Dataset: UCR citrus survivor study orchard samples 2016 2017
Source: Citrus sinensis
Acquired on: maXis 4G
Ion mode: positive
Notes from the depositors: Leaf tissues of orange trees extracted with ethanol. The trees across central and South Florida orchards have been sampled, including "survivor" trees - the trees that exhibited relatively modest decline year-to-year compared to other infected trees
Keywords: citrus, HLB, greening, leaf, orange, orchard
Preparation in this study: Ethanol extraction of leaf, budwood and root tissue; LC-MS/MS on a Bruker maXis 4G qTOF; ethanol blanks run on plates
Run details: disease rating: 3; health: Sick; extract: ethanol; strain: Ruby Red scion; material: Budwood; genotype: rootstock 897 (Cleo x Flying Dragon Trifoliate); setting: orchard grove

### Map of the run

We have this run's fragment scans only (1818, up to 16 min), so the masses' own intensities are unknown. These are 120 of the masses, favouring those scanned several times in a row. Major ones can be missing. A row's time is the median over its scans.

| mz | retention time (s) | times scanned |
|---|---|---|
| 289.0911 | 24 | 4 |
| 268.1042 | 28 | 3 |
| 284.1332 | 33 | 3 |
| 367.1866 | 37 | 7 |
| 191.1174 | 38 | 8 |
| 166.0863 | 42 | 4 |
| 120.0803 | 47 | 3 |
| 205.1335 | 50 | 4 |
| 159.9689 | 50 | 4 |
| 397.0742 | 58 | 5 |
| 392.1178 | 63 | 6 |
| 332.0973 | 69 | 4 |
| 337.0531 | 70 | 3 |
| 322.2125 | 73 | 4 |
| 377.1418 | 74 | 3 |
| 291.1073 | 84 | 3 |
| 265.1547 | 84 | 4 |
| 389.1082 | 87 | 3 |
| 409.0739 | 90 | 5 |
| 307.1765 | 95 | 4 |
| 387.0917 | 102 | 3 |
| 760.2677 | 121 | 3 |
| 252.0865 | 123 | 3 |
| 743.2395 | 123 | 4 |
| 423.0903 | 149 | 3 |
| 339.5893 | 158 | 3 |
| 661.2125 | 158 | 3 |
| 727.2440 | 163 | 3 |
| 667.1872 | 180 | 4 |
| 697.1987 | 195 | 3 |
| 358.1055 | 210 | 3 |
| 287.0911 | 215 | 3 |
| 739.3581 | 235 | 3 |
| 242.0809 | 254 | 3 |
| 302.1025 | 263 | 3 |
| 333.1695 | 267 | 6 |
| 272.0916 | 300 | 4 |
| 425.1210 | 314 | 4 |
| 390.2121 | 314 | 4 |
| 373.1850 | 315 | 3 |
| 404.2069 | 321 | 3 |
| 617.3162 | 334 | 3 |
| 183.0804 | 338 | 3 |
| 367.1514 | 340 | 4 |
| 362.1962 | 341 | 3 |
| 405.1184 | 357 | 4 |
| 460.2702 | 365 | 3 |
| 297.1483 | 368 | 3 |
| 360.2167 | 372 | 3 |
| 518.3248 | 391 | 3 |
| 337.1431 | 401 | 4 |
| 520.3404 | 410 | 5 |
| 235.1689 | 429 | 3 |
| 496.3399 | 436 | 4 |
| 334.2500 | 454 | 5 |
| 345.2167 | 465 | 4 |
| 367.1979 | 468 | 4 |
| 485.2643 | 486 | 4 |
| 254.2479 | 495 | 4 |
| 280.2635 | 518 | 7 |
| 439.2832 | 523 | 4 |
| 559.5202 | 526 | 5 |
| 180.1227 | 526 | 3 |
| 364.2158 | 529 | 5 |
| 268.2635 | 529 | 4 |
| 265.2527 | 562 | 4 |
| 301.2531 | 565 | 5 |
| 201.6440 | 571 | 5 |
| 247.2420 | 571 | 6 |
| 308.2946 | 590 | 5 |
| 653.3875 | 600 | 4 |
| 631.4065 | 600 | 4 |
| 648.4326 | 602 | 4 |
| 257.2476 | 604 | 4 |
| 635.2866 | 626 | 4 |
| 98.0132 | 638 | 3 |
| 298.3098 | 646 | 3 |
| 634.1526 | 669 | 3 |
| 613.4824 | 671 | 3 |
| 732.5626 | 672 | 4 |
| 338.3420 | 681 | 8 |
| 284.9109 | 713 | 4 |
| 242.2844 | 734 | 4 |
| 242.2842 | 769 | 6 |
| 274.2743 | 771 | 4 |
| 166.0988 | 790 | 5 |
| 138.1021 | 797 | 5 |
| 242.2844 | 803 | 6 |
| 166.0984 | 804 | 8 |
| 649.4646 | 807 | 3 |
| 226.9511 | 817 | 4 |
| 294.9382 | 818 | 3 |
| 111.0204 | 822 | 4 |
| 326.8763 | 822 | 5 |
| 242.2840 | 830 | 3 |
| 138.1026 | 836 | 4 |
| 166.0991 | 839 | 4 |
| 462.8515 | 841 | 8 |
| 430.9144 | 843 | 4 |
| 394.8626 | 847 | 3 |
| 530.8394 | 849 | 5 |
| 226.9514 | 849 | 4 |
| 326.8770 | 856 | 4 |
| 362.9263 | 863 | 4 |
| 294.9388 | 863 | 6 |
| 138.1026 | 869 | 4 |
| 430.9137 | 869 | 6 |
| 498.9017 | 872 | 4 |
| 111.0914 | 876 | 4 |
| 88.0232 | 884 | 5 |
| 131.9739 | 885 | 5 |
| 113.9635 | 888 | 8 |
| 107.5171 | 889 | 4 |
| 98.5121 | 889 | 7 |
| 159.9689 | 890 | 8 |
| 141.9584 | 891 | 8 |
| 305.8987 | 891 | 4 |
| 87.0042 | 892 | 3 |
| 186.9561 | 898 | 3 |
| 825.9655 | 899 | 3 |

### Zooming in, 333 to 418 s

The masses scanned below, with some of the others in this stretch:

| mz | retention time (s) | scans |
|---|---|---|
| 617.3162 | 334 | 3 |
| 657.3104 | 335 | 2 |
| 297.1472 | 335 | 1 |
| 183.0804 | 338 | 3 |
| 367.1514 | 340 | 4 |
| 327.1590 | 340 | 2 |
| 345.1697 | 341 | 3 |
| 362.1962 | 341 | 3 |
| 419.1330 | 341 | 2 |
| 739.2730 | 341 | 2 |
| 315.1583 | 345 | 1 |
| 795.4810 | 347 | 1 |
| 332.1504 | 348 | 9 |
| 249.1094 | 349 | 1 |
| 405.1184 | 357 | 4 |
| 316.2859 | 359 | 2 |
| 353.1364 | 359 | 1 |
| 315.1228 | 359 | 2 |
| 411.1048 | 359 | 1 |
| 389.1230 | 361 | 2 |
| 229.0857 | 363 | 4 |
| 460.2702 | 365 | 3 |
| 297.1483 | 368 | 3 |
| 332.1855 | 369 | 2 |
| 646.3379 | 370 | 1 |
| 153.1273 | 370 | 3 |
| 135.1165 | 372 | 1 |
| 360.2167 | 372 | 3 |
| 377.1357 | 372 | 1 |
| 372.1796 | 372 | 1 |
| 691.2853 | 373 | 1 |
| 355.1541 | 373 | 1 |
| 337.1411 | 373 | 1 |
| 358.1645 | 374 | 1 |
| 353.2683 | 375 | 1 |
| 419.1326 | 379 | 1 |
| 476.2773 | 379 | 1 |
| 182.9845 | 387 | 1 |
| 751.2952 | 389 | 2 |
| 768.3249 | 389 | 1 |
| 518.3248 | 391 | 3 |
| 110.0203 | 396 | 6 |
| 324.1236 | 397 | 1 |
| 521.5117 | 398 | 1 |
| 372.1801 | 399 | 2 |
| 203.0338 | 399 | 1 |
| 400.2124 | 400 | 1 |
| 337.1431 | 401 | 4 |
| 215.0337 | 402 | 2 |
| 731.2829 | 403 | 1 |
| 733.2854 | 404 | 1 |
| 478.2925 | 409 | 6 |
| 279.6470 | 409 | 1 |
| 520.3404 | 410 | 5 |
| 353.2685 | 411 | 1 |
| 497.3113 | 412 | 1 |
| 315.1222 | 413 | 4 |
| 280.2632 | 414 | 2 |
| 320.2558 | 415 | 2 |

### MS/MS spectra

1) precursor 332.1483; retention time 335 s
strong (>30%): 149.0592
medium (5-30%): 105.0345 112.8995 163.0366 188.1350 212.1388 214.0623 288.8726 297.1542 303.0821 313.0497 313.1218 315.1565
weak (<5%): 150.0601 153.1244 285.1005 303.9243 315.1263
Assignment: The ion is C18H22NO5+. A better scan would help confirm this. Estimated probability 0.93.
Annotated peaks:
- 149.0592: C9H9O2+

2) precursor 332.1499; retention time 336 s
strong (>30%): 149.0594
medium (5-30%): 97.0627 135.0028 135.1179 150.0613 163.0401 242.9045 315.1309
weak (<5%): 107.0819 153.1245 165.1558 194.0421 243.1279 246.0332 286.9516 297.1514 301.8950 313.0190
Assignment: The ion is C18H22NO5+. A better scan would help confirm this. Estimated probability 0.93.
Annotated peaks:
- 149.0594: C9H9O2+

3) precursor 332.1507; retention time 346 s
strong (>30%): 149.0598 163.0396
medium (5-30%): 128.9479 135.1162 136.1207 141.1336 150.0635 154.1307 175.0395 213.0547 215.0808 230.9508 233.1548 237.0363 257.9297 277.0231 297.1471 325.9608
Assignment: Ion formula probably C18H22NO5+. A better scan would help confirm this. Estimated probability 0.87.
Annotated peaks:
- 213.0547: C13H9O3+
- 175.0395: C10H7O3+
- 163.0396: C9H7O3+
- 149.0598: C9H9O2+
- 135.1162: C10H15+

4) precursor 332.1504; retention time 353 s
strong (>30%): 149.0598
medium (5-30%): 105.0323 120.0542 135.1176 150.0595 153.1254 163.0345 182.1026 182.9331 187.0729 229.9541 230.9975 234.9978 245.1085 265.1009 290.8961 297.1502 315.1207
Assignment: The ion is C18H22NO5+. A better scan would help confirm this. Estimated probability 0.92.
Annotated peaks:
- 182.1026: C6H16NO5+
- 149.0598: C9H9O2+
- 135.1176: C10H15+

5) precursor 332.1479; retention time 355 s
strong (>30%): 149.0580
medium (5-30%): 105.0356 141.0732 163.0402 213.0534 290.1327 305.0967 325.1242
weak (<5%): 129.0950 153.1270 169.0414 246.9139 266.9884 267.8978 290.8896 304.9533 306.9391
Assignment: The ion is C18H22NO5+. A better scan would help confirm this. Some main peaks are unassigned, so the spectrum may be mixed.

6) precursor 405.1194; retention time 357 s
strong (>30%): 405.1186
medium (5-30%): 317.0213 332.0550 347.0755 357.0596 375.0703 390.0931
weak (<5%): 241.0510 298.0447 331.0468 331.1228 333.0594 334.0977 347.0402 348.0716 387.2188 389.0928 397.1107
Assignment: C20H21O9+; most likely C20H20O9 as [M+H]+. No structure assigned. A better scan would help confirm this. Estimated probability 0.78.
Structure candidates for C20H20O9 [M+H]+, most likely first:
- 5,3'-dihydroxy-3,6,7,8,4'-pentamethoxyflavone, COc1ccc(-c2oc3c(OC)c(OC)c(OC)c(O)c3c(=O)c2OC)cc1O 0.13
- 5,4'-Dihydroxy-3,6,7,8,3'-pentamethoxyflavone, COc1cc(-c2oc3c(OC)c(OC)c(OC)c(O)c3c(=O)c2OC)ccc1O 0.13
- COc1ccc(-c2oc3c(OC)c(OC)c(O)c(O)c3c(=O)c2OC)cc1OC 0.10
- 3,5-dihydroxy-6,7,8,3',4'-pentamethoxyflavone, COc1ccc(-c2oc3c(OC)c(OC)c(OC)c(O)c3c(=O)c2O)cc1OC 0.03
- none of these 0.61
Annotated peaks:
- 405.1186: precursor
- 390.0931: C19H18O9+•
- 375.0703: C18H15O9+ loss of C2H6
- 357.0596: C18H13O8+
- 347.0755: C17H15O8+ loss of C3H6O
- 347.0402: C16H11O9+ loss of C4H10

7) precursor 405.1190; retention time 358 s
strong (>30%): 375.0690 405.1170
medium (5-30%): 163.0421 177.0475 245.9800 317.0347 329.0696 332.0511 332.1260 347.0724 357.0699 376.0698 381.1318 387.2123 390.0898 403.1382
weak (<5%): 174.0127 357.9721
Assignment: The ion is C20H21O9+. A better scan would help confirm this.

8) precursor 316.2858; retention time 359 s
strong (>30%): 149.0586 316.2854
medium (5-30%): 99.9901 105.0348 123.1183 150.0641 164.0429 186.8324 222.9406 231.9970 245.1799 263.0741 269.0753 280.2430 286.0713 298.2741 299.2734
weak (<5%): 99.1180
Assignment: Ion formula probably C18H38NO3+. A better scan would help confirm this.

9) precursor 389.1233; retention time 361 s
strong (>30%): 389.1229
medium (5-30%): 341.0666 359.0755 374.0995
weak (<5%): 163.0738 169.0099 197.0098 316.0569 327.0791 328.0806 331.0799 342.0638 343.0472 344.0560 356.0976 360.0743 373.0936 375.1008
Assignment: C20H21O8+; most likely C20H20O8 as [M+H]+. No structure assigned. A better scan would help confirm this. Estimated probability 0.88.
Annotated peaks:
- 389.1229: precursor
- 374.0995: C19H18O8+•
- 359.0755: C18H15O8+ loss of C2H6
- 331.0799: C17H15O7+ loss of C3H6O

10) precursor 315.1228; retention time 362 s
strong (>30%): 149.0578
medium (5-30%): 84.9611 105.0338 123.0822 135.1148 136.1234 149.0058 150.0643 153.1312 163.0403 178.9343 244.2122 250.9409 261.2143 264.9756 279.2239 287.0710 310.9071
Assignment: Ion formula probably C18H19O5+. Some main peaks are unassigned, so the spectrum may be mixed.

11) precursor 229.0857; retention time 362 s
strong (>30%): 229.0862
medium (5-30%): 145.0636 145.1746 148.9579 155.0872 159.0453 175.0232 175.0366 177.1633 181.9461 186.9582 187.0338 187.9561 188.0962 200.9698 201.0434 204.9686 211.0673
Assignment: The ion is C14H13O3+. A better scan would help confirm this.

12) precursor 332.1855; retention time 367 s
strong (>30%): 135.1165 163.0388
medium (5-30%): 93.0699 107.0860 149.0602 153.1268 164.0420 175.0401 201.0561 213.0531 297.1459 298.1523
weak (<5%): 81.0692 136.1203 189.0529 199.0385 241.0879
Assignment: C19H26NO4+; most likely C19H22O4 as [M+NH4]+. No structure assigned. Estimated probability 0.99.
Structure candidates for C19H22O4 [M+NH4]+, most likely first:
- CC(=CCOc1ccc2ccc(=O)oc2c1)CCC1OC1(C)C 0.10
- C=C(C)C(O)CCC(C)=CCOc1ccc2ccc(=O)oc2c1 0.03
- none of these 0.87
Annotated peaks:
- 163.0388: C9H7O3+
- 153.1268: C10H17O+
- 149.0602: C9H9O2+
- 135.1165: C10H15+
- 107.0860: C8H11+
- 93.0699: C7H9+

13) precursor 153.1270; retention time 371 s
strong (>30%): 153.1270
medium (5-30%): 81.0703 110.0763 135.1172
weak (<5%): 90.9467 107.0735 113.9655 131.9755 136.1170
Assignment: C10H17O+; most likely C10H16O as [M+H]+. No structure assigned. Estimated probability 0.92.
Structure candidates for C10H16O [M+H]+, most likely first:
- Perillyl alcohol, C=C(C)C1CC=C(CO)CC1 0.49
- Terpinolene oxide, CC1=CCC2(CC1)OC2(C)C 0.03
- 4-Acetyl-1,4-dimethyl-1-cyclohexene, CC(=O)C1(C)CC=C(C)CC1 0.03
- none of these 0.45
Annotated peaks:
- 153.1270: precursor
- 135.1172: C10H15+ loss of H2O
- 81.0703: C6H9+ loss of C4H8O

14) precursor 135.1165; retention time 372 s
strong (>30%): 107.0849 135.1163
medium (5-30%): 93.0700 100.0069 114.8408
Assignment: The ion is C10H15+. Estimated probability 0.99.
Annotated peaks:
- 135.1163: precursor
- 107.0849: C8H11+ loss of C2H4
- 93.0700: C7H9+ loss of C3H6

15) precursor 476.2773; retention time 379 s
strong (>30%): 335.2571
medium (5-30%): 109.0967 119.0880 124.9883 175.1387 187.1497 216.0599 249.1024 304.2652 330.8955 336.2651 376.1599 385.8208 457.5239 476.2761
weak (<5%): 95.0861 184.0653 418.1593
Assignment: Level 3: LPE 18:3 | C23H42NO7P | [M+H]+.
Annotated peaks:
- 476.2761: precursor
- 336.2651: C17H39NO3P+
- 335.2571: C21H35O3+
- 95.0861: C7H11+

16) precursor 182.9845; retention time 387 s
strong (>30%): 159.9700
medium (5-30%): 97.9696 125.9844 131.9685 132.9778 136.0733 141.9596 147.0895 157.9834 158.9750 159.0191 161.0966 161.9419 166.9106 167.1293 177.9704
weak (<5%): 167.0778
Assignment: Likely inorganic or metal-containing ion. Estimated probability 0.65.

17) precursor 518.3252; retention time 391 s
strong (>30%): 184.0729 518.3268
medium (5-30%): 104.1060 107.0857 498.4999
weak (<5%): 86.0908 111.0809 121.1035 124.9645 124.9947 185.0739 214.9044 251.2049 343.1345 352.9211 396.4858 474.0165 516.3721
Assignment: Lipid: LPC 18:3 (C26H48NO7P, [M+H]+).
Annotated peaks:
- 518.3268: precursor
- 184.0729: C5H15NO4P+
- 111.0809: C7H11O+
- 107.0857: C8H11+
- 104.1060: C5H14NO+

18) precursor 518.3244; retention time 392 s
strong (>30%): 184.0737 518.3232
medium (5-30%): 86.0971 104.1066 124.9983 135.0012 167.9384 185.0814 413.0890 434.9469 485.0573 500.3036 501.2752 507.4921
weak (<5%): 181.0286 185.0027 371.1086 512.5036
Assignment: [M+H]+ of LPC 18:3, C26H48NO7P (rule-based lipid annotation). The chain is known only by its carbons and double bonds.
Annotated peaks:
- 518.3232: precursor
- 185.0814: C9H13O4+
- 184.0737: C5H15NO4P+
- 104.1066: C5H14NO+
- 86.0971: C5H12N+

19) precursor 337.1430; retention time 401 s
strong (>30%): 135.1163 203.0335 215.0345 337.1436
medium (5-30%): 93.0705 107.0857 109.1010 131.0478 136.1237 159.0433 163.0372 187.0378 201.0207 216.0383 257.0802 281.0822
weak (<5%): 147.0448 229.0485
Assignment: The ion is C21H21O4+. Estimated probability 1.00.
Annotated peaks:
- 337.1436: precursor
- 257.0802: C15H13O4+ loss of C6H8
- 229.0485: C13H9O4+
- 215.0345: C12H7O4+
- 203.0335: C11H7O4+
- 187.0378: C11H7O3+
- 159.0433: C10H7O2+
- 147.0448: C9H7O2+
- 135.1163: C10H15+
- 109.1010: C8H13+
- 107.0857: C8H11+
- 93.0705: C7H9+

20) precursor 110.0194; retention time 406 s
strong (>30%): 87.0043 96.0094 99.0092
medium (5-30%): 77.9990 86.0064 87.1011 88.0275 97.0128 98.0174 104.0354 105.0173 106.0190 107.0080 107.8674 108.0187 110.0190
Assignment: Likely inorganic or metal-containing ion. A better scan would help confirm this. Estimated probability 0.79.

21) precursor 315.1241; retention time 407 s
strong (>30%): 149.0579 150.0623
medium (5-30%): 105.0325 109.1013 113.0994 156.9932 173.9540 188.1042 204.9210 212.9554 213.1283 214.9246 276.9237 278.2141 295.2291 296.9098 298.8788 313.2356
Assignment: Ion formula probably C18H19O5+. A better scan would help confirm this. Some main peaks are unassigned, so the spectrum may be mixed.

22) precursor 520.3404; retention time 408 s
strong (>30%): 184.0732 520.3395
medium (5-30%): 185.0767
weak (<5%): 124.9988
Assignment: C26H51NO7P+; most likely C26H50NO7P as [M+H]+. No structure assigned. A better scan would help confirm this. Estimated probability 0.91.
Annotated peaks:
- 520.3395: precursor
- 184.0732: C5H15NO4P+
- 124.9988: C2H6O4P+

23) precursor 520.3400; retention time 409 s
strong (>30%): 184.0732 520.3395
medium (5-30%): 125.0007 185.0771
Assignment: Likely the lipid LPC 18:2 (C26H50NO7P, [M+H]+). Estimated probability 0.84.
Annotated peaks:
- 520.3395: precursor
- 184.0732: C5H15NO4P+

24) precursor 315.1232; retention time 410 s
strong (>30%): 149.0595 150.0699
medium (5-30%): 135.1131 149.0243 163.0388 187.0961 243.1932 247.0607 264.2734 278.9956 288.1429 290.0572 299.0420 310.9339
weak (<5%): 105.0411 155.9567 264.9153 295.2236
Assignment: Ion formula probably C18H19O5+. A better scan would help confirm this. Estimated probability 0.75.
Annotated peaks:
- 247.0607: C13H11O5+ loss of C5H8
- 163.0388: C9H7O3+
- 149.0595: C9H9O2+

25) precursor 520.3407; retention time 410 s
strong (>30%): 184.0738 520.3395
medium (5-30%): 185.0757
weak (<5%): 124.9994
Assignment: C26H51NO7P+; most likely C26H50NO7P as [M+H]+. No structure assigned. Estimated probability 0.96.
Annotated peaks:
- 520.3395: precursor
- 184.0738: C5H15NO4P+
- 124.9994: C2H6O4P+

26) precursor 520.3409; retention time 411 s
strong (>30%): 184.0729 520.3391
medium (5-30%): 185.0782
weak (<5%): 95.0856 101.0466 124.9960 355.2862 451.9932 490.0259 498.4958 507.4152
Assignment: Tentatively the lipid LPC 18:2 (C26H50NO7P, [M+H]+). Estimated probability 0.53.
Annotated peaks:
- 520.3391: precursor
- 184.0729: C5H15NO4P+

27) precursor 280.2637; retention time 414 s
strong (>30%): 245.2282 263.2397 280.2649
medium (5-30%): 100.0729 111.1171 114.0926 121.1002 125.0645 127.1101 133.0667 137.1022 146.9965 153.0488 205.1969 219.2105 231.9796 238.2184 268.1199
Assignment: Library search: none. No formula scored well. By mass alone: 111.1171 C8H15+.

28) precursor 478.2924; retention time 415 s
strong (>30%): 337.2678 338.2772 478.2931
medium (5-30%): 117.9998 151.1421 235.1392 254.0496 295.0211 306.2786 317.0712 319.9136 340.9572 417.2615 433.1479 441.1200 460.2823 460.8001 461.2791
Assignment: Ion formula probably C23H45NO7P+.

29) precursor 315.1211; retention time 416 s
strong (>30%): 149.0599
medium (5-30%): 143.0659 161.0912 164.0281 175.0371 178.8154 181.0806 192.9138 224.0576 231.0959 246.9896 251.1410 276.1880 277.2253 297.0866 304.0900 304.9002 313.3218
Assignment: Ion formula probably C18H19O5+. A better scan would help confirm this. Estimated probability 0.69.
Structure candidates for C18H18O5 [M+H]+, most likely first:
- Diethylene glycol dibenzoate, O=C(OCCOCCOC(=O)c1ccccc1)c1ccccc1 0.18
- none of these 0.82
Annotated peaks:
- 149.0599: C9H9O2+

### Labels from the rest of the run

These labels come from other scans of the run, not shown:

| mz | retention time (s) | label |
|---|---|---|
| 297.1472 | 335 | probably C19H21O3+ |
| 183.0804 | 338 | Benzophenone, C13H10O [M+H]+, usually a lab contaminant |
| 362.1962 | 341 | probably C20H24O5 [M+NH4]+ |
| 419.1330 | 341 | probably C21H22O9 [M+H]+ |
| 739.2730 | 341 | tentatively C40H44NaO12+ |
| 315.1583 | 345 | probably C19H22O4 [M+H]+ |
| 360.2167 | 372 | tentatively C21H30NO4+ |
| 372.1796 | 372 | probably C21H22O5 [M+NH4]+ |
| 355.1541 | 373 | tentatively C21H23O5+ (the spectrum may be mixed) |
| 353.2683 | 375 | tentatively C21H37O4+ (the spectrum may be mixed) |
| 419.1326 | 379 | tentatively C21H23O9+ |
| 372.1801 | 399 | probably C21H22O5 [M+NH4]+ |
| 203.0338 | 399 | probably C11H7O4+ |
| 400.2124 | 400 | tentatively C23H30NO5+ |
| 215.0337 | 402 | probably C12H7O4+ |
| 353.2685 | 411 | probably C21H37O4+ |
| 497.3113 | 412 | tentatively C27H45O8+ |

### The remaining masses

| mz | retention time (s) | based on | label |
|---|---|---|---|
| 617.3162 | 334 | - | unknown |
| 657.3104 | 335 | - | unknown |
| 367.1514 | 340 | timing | probably [M+Na]+ of the molecule that gives 362.1962 (C20H24O5) |
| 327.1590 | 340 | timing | probably [M+H-H2O]+ of the molecule that gives 362.1962 (C20H24O5) |
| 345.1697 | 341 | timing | probably [M+H]+ of the molecule that gives 362.1962 (C20H24O5) |
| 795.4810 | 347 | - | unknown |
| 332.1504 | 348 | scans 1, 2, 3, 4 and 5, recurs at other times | probably C18H22NO5+ (perhaps background, or a peak's tail) |
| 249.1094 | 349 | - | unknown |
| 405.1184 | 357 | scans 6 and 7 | probably C20H20O9 [M+H]+ |
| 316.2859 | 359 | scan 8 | tentatively C18H38NO3+ |
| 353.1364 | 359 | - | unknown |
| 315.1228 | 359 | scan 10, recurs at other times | tentatively C18H19O5+ (the spectrum may be mixed) (perhaps background, or a peak's tail) |
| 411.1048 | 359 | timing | probably [M+Na]+ of the molecule that gives 389.1230 (C20H20O8) |
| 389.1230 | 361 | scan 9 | probably C20H20O8 [M+H]+ |
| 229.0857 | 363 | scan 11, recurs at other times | probably C14H13O3+ (perhaps background, or a peak's tail) |
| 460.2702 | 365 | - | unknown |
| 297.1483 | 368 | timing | probably [M+H-H2O]+ of the molecule that gives 332.1855 (C19H22O4) |
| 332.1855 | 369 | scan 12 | probably C19H22O4 [M+NH4]+ |
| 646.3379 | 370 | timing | probably [2M+NH4]+ of the molecule that gives 332.1855 (C19H22O4) |
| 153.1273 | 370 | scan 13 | probably C10H16O [M+H]+ |
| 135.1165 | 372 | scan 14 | C10H15+ |
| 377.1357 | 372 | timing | probably [M+Na]+ of the molecule that gives 372.1796 (C21H22O5) |
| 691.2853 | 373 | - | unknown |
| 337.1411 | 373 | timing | probably [M+Na]+ of the molecule that gives 332.1855 (C19H22O4) |
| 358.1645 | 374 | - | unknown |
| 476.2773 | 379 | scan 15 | LPE 18:3, C23H42NO7P [M+H]+ |
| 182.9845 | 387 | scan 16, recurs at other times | probably an inorganic or metal-containing ion (perhaps background, or a peak's tail) |
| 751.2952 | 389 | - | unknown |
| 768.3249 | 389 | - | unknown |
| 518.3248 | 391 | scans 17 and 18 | LPC 18:3, C26H48NO7P [M+H]+ |
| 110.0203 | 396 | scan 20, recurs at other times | probably an inorganic or metal-containing ion (perhaps background, or a peak's tail) |
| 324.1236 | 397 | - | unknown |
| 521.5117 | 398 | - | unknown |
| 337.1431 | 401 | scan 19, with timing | probably [M+H-H2O]+ of the molecule that gives 372.1801 (C21H22O5) |
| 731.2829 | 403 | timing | probably [2M+Na]+ of the molecule that gives 372.1801 (C21H22O5) |
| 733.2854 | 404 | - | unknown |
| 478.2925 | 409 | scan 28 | tentatively C23H45NO7P+ |
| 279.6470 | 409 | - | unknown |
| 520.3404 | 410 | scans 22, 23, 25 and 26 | likely LPC 18:2, C26H50NO7P [M+H]+ |
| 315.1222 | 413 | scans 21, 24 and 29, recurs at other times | tentatively C18H19O5+ (the spectrum may be mixed) (perhaps background, or a peak's tail) |
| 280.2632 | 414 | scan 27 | unknown |
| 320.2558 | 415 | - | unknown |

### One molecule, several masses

- At 341 s, 4 masses probably come from one molecule, C20H24O5: 362.1962 [M+NH4]+, 345.1697 [M+H]+, 367.1514 [M+Na]+ and 327.1590 [M+H-H2O]+.
- At 361 s, 2 masses probably come from one molecule, C20H20O8: 389.1230 [M+H]+ and 411.1048 [M+Na]+.
- At 369 s, 4 masses probably come from one molecule, C19H22O4: 332.1855 [M+NH4]+, 337.1411 [M+Na]+, 297.1483 [M+H-H2O]+ and 646.3379 [2M+NH4]+.
- At 372 s, 2 masses probably come from one molecule, C21H22O5: 372.1796 [M+NH4]+ and 377.1357 [M+Na]+.
- At 399 s, 3 masses probably come from one molecule, C21H22O5: 372.1801 [M+NH4]+, 337.1431 [M+H-H2O]+ and 731.2829 [2M+Na]+.